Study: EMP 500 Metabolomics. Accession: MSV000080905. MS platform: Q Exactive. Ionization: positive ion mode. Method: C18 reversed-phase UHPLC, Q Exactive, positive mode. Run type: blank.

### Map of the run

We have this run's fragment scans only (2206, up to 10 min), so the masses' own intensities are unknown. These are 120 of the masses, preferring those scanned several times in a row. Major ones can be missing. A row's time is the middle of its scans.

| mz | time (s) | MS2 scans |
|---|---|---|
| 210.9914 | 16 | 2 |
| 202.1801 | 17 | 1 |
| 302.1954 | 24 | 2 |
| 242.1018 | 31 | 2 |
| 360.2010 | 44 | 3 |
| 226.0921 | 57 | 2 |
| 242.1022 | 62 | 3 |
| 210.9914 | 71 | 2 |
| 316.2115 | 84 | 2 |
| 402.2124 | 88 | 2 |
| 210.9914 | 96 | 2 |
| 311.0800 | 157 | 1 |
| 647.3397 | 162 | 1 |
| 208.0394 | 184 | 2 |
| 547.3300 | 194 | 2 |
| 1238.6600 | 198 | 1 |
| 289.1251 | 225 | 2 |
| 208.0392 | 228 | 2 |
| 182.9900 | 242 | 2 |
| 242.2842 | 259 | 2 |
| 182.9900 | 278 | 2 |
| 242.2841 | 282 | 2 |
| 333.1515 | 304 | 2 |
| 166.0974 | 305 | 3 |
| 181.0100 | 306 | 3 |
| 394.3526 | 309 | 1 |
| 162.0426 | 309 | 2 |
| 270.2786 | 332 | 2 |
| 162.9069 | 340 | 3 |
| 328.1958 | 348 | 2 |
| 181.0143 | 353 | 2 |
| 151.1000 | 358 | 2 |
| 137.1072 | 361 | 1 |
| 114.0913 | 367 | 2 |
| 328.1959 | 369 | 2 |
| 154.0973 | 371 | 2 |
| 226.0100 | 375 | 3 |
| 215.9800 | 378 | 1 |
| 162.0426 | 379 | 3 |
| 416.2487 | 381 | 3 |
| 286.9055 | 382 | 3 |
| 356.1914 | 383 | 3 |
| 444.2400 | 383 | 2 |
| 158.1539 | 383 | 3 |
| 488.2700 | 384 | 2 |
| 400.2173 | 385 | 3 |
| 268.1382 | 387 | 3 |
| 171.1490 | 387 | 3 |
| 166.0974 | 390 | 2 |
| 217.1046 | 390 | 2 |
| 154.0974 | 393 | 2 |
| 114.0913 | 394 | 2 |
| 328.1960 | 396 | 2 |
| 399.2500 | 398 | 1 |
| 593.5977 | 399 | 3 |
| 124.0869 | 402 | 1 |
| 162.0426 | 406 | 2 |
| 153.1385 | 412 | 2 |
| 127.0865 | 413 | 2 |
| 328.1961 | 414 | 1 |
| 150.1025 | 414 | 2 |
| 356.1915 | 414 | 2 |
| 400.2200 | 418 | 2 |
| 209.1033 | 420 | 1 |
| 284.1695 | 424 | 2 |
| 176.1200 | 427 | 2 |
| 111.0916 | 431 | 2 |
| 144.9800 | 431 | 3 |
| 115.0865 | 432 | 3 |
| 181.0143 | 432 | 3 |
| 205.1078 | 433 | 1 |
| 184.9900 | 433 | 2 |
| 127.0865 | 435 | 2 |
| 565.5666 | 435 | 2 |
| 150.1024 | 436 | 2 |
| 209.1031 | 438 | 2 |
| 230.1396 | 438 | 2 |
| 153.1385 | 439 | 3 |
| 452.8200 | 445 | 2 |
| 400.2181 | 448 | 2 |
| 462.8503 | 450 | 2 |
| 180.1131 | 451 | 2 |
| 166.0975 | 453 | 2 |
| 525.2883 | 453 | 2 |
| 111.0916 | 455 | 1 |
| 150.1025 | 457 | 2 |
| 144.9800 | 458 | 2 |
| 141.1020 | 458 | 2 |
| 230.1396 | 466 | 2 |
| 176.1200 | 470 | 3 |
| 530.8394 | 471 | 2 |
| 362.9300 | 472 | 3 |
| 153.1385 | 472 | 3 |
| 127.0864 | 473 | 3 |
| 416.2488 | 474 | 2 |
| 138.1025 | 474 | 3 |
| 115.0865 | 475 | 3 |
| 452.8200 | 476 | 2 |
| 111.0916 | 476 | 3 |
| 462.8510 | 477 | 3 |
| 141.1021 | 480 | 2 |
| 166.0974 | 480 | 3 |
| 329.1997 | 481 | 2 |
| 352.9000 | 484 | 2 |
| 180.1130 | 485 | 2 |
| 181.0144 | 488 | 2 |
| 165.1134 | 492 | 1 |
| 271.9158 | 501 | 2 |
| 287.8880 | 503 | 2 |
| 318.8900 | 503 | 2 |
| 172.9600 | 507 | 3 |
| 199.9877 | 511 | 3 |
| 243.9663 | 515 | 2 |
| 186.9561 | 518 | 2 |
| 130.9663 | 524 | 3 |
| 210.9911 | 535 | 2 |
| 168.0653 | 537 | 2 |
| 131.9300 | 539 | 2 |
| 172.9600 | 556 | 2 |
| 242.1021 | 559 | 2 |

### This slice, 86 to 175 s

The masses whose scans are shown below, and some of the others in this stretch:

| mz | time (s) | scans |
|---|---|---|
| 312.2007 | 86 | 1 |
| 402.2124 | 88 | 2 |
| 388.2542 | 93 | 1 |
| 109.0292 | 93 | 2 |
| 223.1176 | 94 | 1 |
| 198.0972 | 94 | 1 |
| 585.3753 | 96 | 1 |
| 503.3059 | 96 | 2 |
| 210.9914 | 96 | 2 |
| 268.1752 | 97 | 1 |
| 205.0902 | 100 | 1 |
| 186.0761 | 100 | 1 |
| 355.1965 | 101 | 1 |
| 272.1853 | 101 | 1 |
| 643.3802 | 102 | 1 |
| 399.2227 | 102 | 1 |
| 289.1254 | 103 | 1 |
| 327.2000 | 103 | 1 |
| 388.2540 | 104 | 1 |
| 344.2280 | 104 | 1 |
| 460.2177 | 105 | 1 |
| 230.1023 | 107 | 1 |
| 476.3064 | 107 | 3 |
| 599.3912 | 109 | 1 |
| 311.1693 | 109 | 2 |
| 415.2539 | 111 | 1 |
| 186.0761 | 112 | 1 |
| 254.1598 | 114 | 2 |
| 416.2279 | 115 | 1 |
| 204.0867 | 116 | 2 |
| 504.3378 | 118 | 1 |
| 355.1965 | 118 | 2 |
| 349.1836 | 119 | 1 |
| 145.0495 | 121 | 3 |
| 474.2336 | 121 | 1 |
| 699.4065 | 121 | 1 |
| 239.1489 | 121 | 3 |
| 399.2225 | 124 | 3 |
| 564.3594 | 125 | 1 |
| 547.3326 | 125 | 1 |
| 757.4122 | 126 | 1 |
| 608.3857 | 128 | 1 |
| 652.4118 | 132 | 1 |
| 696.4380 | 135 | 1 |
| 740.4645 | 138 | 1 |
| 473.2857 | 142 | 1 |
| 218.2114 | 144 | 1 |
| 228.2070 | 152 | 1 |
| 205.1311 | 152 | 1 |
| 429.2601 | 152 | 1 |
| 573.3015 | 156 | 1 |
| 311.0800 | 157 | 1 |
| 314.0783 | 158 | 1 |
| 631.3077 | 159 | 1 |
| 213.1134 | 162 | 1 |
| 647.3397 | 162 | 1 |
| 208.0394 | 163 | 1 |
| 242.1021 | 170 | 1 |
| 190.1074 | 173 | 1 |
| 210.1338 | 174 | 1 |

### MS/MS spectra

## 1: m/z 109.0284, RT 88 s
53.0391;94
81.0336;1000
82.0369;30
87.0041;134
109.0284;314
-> Composition C6H5O2+; not identified further. May be an in-source fragment.
Peaks:
  53.0391 = C4H5+ (loss of C2O2)
  81.0336 = C5H5O+ (loss of CO)
  109.0284 = precursor

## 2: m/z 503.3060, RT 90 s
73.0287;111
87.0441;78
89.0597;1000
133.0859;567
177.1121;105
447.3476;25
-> Putatively undecaethylene glycol (C22H46O12, [M+H]+): OCCOCCOCCOCCOCCOCCOCCOCCOCCOCCOCCO. (Organic oxygen compounds / Organooxygen compounds).
Peaks:
  87.0441 = C4H7O2+
  89.0597 = C4H9O2+ from *CCOCCO
  177.1121 = C8H17O4+ from *CCOCCOCCOCCO

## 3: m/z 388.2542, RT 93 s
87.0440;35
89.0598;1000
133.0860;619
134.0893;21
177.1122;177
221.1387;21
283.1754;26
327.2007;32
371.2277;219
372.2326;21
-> Best structure, with high confidence: Octaethylene glycol, OCCOCCOCCOCCOCCOCCOCCOCCO (C16H34O9, [M+NH4]+). Class: Organooxygen compounds.
Possible structures for C16H34O9 [M+NH4]+ (probability):
  Octaethylene glycol, OCCOCCOCCOCCOCCOCCOCCOCCO 91%
  other 9%
Peaks:
  89.0598 = C4H9O2+ from *CCOCCO
  177.1122 = C8H17O4+ from *CCOCCOCCOCCO
  371.2277 = C16H35O9+ (loss of NH3)

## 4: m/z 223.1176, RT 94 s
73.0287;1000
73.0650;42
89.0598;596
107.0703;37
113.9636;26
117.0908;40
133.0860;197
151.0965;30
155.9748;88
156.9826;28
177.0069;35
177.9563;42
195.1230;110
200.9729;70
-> Likely formula C9H18O6 ([M+H]+, ion C9H19O6+). Class: Carboxylic acids and derivatives.
Possible structures for C9H18O6 [M+H]+ (probability):
  2-[2-[2-(2-hydroxyethoxy)ethoxy]ethoxy]ethyl formate, O=COCCOCCOCCOCCO 62%
  other 38%
Peaks:
  73.0287 = C3H5O2+
  73.0650 = C4H9O+
  89.0598 = C4H9O2+
  195.1230 = C8H19O5+ (loss of CO)

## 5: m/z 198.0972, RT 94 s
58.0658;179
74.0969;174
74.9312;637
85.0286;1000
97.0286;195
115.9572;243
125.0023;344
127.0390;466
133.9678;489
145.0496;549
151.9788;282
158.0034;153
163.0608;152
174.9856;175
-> Likely formula C6H12O6 ([M+NH4]+, ion C6H16NO6+).
Peaks:
  85.0286 = C4H5O2+
  97.0286 = C5H5O2+
  127.0390 = C6H7O3+
  145.0496 = C6H9O4+ (loss of 2 H2O + NH3)
  163.0608 = C6H11O5+ (loss of H2O + NH3)

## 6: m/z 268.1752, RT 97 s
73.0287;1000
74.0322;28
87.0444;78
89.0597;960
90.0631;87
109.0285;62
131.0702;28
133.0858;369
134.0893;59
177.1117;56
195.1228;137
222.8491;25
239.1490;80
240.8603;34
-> Likely formula C11H22O6 ([M+NH4]+, ion C11H26NO6+).
Possible structures for C11H22O6 [M+NH4]+ (probability):
  CCOCCOCCOCCOCCOC=O (in silico) 10%
  3-[2-[2-[2-(2-hydroxyethoxy)ethoxy]ethoxy]ethoxy]propanal, O=CCCOCCOCCOCCOCCO 9%
  2-[2-[2-[2-(oxiran-2-ylmethoxy)ethoxy]ethoxy]ethoxy]ethanol, OCCOCCOCCOCCOCC1CO1 4%
  other 77%
Peaks:
  73.0287 = C3H5O2+
  87.0444 = C4H7O2+
  89.0597 = C4H9O2+
  109.0285 = C6H5O2+
  177.1117 = C8H17O4+ (loss of C3H9NO2)
  195.1228 = C8H19O5+ (loss of C3H7NO)
  239.1490 = C10H23O6+ (loss of CH3N)

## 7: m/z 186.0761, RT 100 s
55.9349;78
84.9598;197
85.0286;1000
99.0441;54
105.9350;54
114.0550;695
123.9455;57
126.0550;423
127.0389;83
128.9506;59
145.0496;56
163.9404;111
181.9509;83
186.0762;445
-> Composition C8H12NO4+; not identified further.
Peaks:
  85.0286 = C4H5O2+
  99.0441 = C5H7O2+ (loss of C3H5NO2)
  114.0550 = C5H8NO2+ (loss of C3H4O2)
  126.0550 = C6H8NO2+ (loss of C2H4O2)
  127.0389 = C6H7O3+ (loss of C2H5NO)
  145.0496 = C6H9O4+ (loss of C2H3N)
  186.0762 = precursor

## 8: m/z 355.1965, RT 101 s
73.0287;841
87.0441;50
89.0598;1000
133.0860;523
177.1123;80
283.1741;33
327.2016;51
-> Likely formula C15H30O9 ([M+H]+, ion C15H31O9+). Class: Carboxylic acids and derivatives.
Possible structures for C15H30O9 [M+H]+ (probability):
  O=COCCOCCOCCOCCOCCOCCOCCO (in silico) 22%
  other 78%
Peaks:
  73.0287 = C3H5O2+
  87.0441 = C4H7O2+
  89.0598 = C4H9O2+
  177.1123 = C8H17O4+
  327.2016 = C14H31O8+ (loss of CO)

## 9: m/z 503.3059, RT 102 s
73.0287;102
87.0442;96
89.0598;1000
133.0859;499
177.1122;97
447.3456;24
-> [M+H]+, C22H46O12, OCCOCCOCCOCCOCCOCCOCCOCCOCCOCCOCCO, undecaethylene glycol [level 2] Isomers are not excluded. (Organic oxygen compounds / Organooxygen compounds).
Peaks:
  87.0442 = C4H7O2+
  89.0598 = C4H9O2+ from *CCOCCO
  177.1122 = C8H17O4+ from *CCOCCOCCOCCO

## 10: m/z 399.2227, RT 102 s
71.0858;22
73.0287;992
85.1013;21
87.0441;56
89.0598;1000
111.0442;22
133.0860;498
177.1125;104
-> Likely formula C17H34O10 ([M+H]+, ion C17H35O10+).
Possible structures for C17H34O10 [M+H]+ (probability):
  O=COCCOCCOCCOCCOCCOCCOCCOCCO (in silico) 17%
  O=C(O)CCOCCOCCOCCOCCOCCOCCOCCO 15%
  other 68%
Peaks:
  73.0287 = C3H5O2+
  87.0441 = C4H7O2+
  89.0598 = C4H9O2+
  177.1125 = C8H17O4+

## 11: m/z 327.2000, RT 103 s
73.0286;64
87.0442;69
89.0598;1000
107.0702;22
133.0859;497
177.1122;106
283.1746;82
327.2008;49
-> Composition C14H31O8+; not identified further. Class: Organooxygen compounds. May be an in-source fragment.
Peaks:
  73.0286 = C3H5O2+
  87.0442 = C4H7O2+
  89.0598 = C4H9O2+
  177.1122 = C8H17O4+
  283.1746 = C12H27O7+ (loss of C2H4O)
  327.2008 = precursor

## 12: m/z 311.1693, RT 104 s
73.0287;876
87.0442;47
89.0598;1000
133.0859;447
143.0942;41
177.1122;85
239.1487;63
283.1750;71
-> Likely formula C13H26O8 ([M+H]+, ion C13H27O8+). Class: Carboxylic acids and derivatives.
Possible structures for C13H26O8 [M+H]+ (probability):
  O=COCCOCCOCCOCCOCCOCCO 58%
  O=C(O)CCOCCOCCOCCOCCOCCO 3%
  other 39%
Peaks:
  73.0287 = C3H5O2+
  87.0442 = C4H7O2+
  89.0598 = C4H9O2+
  177.1122 = C8H17O4+
  239.1487 = C10H23O6+ (loss of C3H4O2)
  283.1750 = C12H27O7+ (loss of CO)

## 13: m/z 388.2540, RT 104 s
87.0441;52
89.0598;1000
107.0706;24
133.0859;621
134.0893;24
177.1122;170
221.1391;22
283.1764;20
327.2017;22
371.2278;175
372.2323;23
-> Best structure, with high confidence: Octaethylene glycol, OCCOCCOCCOCCOCCOCCOCCOCCO (C16H34O9, [M+NH4]+). Class: Organooxygen compounds.
Possible structures for C16H34O9 [M+NH4]+ (probability):
  Octaethylene glycol, OCCOCCOCCOCCOCCOCCOCCOCCO 90%
  other 10%
Peaks:
  87.0441 = C4H7O2+
  89.0598 = C4H9O2+ from *CCOCCO
  177.1122 = C8H17O4+ from *CCOCCOCCOCCO
  371.2278 = C16H35O9+ (loss of NH3)

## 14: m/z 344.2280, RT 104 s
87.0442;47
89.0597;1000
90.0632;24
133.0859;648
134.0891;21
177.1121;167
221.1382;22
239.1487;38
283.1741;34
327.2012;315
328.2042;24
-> Best structure, with high confidence: heptaethylene glycol, OCCOCCOCCOCCOCCOCCOCCO (C14H30O8, [M+NH4]+). Class: Organooxygen compounds.
Possible structures for C14H30O8 [M+NH4]+ (probability):
  heptaethylene glycol, OCCOCCOCCOCCOCCOCCOCCO 96%
  other 4%
Peaks:
  87.0442 = C4H7O2+
  89.0597 = C4H9O2+ from *CCOCCO
  177.1121 = C8H17O4+ from *CCOCCOCCOCCO
  327.2012 = C14H31O8+ (loss of NH3)

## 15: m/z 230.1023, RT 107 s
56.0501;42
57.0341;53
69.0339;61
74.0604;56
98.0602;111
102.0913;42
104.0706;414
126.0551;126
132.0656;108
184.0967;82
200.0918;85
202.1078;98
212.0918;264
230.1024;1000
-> Composition C10H16NO5+; not identified further.
Peaks:
  56.0501 = C3H6N+
  57.0341 = C3H5O+
  69.0339 = C4H5O+
  74.0604 = C3H8NO+
  98.0602 = C5H8NO+
  102.0913 = C5H12NO+
  104.0706 = C4H10NO2+
  126.0551 = C6H8NO2+
  132.0656 = C5H10NO3+ (loss of C5H6O2)
  184.0967 = C9H14NO3+ (loss of CH2O2)
  200.0918 = C9H14NO4+ (loss of CH2O)
  202.1078 = C9H16NO4+ (loss of CO)
  212.0918 = C10H14NO4+ (loss of H2O)
  230.1024 = precursor

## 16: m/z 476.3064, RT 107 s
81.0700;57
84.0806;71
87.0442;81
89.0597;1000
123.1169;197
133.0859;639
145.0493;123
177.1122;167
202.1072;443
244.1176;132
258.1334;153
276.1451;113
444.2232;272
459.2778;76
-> Composition C20H46NO11+; not identified further.
Peaks:
  81.0700 = C6H9+
  87.0442 = C4H7O2+
  89.0597 = C4H9O2+
  123.1169 = C9H15+
  145.0493 = C6H9O4+
  177.1122 = C8H17O4+
  202.1072 = C9H16NO4+
  244.1176 = C11H18NO5+
  258.1334 = C12H20NO5+
  459.2778 = C20H43O11+ (loss of NH3)

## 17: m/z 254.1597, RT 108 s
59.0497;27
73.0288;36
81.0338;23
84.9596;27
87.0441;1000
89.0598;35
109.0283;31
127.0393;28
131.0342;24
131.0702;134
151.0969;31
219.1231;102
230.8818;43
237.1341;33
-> Composition C10H24NO6+; not identified further.
Peaks:
  87.0441 = C4H7O2+
  131.0702 = C6H11O3+
  219.1231 = C10H19O5+ (loss of H2O + NH3)

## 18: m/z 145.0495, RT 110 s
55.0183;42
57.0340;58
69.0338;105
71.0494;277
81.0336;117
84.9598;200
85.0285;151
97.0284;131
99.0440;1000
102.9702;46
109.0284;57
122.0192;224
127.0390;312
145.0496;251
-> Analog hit: Monomethyl glutaric acid | COC(=O)CCCC(=O)O | [M+H-H2O]+ | delta +15.9949 | +O. Ion formula C6H9O4+. The formula is firmer than the structure.
Peaks:
  55.0183 = C3H3O+ (loss of C3H6O3)
  57.0340 = C3H5O+ (loss of C3H4O3)
  69.0338 = C4H5O+ (loss of C2H4O3)
  71.0494 = C4H7O+ (loss of C2H2O3)
  81.0336 = C5H5O+ (loss of CH2O2 + H2O)
  85.0285 = C4H5O2+ (loss of C2H4O2)
  97.0284 = C5H5O2+ (loss of CH4O2)
  99.0440 = C5H7O2+ (loss of CH2O2)
  127.0390 = C6H7O3+ (loss of H2O)
  145.0496 = precursor

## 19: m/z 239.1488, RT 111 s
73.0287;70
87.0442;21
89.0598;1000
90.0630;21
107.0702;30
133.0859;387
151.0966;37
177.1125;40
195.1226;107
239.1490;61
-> Composition C10H23O6+; not identified further. Class: Organooxygen compounds. May be an in-source fragment.
Peaks:
  73.0287 = C3H5O2+
  89.0598 = C4H9O2+
  195.1226 = C8H19O5+ (loss of C2H4O)
  239.1490 = precursor

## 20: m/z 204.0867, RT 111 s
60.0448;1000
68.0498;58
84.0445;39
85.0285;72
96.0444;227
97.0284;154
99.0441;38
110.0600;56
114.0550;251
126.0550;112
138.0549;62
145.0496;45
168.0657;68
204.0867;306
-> Level 3: related to the [M+H-H2O]+ ion of Glucosamine, NC1C(O)OC(CO)C(O)C1O, with +C2H2O (+42.0106 Da). That gives C8H14NO5+. The link is tentative.
Peaks:
  60.0448 = C2H6NO+
  68.0498 = C4H6N+
  84.0445 = C4H6NO+
  85.0285 = C4H5O2+
  96.0444 = C5H6NO+
  97.0284 = C5H5O2+
  99.0441 = C5H7O2+
  110.0600 = C6H8NO+ (loss of C2H6O4)
  114.0550 = C5H8NO2+ (loss of C3H6O3)
  126.0550 = C6H8NO2+ (loss of C2H6O3)
  138.0549 = C7H8NO2+
  145.0496 = C6H9O4+ (loss of C2H5NO)
  168.0657 = C8H10NO3+ (loss of 2 H2O)
  204.0867 = precursor

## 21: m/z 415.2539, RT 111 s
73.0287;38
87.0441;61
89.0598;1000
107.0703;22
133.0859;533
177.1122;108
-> Level 3: C18H38O10 | [M+H]+ | Nonaethylene glycol or isomer | OCCOCCOCCOCCOCCOCCOCCOCCOCCO. Class: Organooxygen compounds.
Peaks:
  87.0441 = C4H7O2+
  89.0598 = C4H9O2+
  107.0703 = C4H11O3+
  177.1122 = C8H17O4+

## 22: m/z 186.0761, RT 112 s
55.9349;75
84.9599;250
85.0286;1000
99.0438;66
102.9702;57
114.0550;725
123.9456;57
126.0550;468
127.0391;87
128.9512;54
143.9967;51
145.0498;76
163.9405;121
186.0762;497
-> Composition C8H12NO4+; not identified further.
Peaks:
  85.0286 = C4H5O2+
  99.0438 = C5H7O2+ (loss of C3H5NO2)
  114.0550 = C5H8NO2+ (loss of C3H4O2)
  126.0550 = C6H8NO2+ (loss of C2H4O2)
  127.0391 = C6H7O3+ (loss of C2H5NO)
  145.0498 = C6H9O4+ (loss of C2H3N)
  186.0762 = precursor

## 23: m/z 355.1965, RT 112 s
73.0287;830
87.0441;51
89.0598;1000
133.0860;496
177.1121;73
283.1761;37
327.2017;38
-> Likely formula C15H30O9 ([M+H]+, ion C15H31O9+). Class: Carboxylic acids and derivatives.
Possible structures for C15H30O9 [M+H]+ (probability):
  O=COCCOCCOCCOCCOCCOCCOCCO (in silico) 22%
  other 78%
Peaks:
  73.0287 = C3H5O2+
  87.0441 = C4H7O2+
  89.0598 = C4H9O2+
  177.1121 = C8H17O4+

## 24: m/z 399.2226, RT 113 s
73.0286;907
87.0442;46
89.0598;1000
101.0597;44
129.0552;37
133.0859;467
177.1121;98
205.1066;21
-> Likely formula C17H34O10 ([M+H]+, ion C17H35O10+).
Possible structures for C17H34O10 [M+H]+ (probability):
  O=COCCOCCOCCOCCOCCOCCOCCOCCO (in silico) 17%
  O=C(O)CCOCCOCCOCCOCCOCCOCCOCCO 15%
  other 68%
Peaks:
  73.0286 = C3H5O2+
  87.0442 = C4H7O2+
  89.0598 = C4H9O2+
  101.0597 = C5H9O2+
  177.1121 = C8H17O4+

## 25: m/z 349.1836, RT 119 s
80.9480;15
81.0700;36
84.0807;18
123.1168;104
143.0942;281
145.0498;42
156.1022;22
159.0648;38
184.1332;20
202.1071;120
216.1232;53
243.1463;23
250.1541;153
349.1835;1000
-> Best ion formula, uncertain: C14H30NaO8+. Another ion of the same compound would help confirm this.

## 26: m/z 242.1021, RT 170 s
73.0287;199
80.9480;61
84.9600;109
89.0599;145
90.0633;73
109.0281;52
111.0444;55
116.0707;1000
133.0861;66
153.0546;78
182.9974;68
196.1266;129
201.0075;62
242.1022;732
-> Composition C11H16NO5+; not identified further.
Peaks:
  73.0287 = C3H5O2+
  89.0599 = C4H9O2+
  109.0281 = C6H5O2+
  111.0444 = C6H7O2+
  116.0707 = C5H10NO2+
  153.0546 = C8H9O3+ (loss of C3H7NO2)
  242.1022 = precursor

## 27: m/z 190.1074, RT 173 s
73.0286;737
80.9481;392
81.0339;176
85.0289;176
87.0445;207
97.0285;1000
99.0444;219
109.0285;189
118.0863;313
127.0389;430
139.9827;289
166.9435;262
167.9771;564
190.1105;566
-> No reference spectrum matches. Formula: undetermined. Mass differences fit C3H9NO2 to 99.0444. Low-mass fragments fit 118.0863 C5H12NO2+, 99.0444 C5H7O2+, 87.0445 C4H7O2+, 85.0289 C4H5O2+, 73.0286 C3H5O2+.

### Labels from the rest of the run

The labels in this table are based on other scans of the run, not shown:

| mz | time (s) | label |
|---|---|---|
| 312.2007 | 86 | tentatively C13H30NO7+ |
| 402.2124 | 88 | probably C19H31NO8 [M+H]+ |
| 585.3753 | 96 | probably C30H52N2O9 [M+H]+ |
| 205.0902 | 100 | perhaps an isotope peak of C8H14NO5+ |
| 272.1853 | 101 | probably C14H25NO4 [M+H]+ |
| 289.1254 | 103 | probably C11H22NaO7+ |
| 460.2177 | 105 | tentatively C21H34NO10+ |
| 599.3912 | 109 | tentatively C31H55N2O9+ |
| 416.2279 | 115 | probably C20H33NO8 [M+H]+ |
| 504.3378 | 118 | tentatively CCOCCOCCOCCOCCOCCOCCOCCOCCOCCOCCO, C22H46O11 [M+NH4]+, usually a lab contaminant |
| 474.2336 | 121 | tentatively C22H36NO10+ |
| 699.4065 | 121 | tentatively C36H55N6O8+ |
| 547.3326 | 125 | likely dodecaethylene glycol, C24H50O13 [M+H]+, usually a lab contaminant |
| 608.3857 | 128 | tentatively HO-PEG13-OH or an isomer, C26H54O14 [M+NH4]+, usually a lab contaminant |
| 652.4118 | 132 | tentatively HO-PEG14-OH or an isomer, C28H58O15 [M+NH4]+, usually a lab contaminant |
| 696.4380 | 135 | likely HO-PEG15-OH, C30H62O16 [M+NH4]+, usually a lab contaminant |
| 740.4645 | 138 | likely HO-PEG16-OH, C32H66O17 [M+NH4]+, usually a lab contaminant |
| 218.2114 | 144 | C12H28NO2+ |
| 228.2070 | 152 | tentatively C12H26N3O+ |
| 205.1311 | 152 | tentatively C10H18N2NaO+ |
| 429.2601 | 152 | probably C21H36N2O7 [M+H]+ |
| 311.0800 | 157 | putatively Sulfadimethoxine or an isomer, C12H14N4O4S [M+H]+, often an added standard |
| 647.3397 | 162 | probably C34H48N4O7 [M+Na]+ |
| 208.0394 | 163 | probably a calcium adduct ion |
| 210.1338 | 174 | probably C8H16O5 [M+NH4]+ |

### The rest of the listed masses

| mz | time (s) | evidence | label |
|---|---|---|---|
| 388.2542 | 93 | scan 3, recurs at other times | Octaethylene glycol, C16H34O9 [M+NH4]+, usually a lab contaminant (perhaps background, or a peak's tail) |
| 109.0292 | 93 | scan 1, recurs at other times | C6H5O2+ (perhaps background, or a peak's tail) |
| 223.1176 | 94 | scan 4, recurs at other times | probably C9H18O6 [M+H]+ (perhaps background, or a peak's tail) |
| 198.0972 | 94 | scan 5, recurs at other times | probably C6H12O6 [M+NH4]+ (perhaps background, or a peak's tail) |
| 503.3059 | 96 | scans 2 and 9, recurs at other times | putatively undecaethylene glycol, C22H46O12 [M+H]+, usually a lab contaminant (perhaps background, or a peak's tail) |
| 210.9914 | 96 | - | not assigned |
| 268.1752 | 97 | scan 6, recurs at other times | probably C11H22O6 [M+NH4]+ (perhaps background, or a peak's tail) |
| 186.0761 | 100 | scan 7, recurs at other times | C8H12NO4+ (perhaps background, or a peak's tail) |
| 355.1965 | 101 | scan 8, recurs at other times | probably C15H30O9 [M+H]+ (perhaps background, or a peak's tail) |
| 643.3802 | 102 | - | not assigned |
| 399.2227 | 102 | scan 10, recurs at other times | probably C17H34O10 [M+H]+ (perhaps background, or a peak's tail) |
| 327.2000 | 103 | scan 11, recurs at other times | C14H31O8+ (perhaps background, or a peak's tail) |
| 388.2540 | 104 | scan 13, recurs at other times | Octaethylene glycol, C16H34O9 [M+NH4]+, usually a lab contaminant (perhaps background, or a peak's tail) |
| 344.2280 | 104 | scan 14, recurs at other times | heptaethylene glycol, C14H30O8 [M+NH4]+, usually a lab contaminant (perhaps background, or a peak's tail) |
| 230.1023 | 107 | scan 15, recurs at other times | C10H16NO5+ (perhaps background, or a peak's tail) |
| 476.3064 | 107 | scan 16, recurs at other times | C20H46NO11+ (perhaps background, or a peak's tail) |
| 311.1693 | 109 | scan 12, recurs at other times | probably C13H26O8 [M+H]+ (perhaps background, or a peak's tail) |
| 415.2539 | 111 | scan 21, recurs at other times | tentatively Nonaethylene glycol or an isomer, C18H38O10 [M+H]+, usually a lab contaminant (perhaps background, or a peak's tail) |
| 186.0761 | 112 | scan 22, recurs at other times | C8H12NO4+ (perhaps background, or a peak's tail) |
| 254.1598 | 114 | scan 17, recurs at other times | C10H24NO6+ (perhaps background, or a peak's tail) |
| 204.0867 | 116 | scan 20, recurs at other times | C8H14NO5+ (perhaps background, or a peak's tail) |
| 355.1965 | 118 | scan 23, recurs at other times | probably C15H30O9 [M+H]+ (perhaps background, or a peak's tail) |
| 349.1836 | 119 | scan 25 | tentatively C14H30NaO8+ |
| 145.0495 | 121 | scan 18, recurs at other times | C6H9O4+ (perhaps background, or a peak's tail) |
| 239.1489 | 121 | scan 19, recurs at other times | C10H23O6+ (perhaps background, or a peak's tail) |
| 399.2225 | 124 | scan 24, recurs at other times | probably C17H34O10 [M+H]+ (perhaps background, or a peak's tail) |
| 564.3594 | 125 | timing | probably [M+NH4]+ of the molecule that gives 547.3326 (likely dodecaethylene glycol), usually a lab contaminant |
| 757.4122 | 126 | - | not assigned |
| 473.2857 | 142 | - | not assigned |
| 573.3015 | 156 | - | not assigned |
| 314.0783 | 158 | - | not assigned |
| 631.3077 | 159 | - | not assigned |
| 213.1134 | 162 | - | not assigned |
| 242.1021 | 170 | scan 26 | C11H16NO5+ |
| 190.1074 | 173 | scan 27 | not assigned |

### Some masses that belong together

- At 125 s, 2 masses probably come from one molecule, likely dodecaethylene glycol (C24H50O13), usually a lab contaminant: 547.3326 [M+H]+ and 564.3594 [M+NH4]+.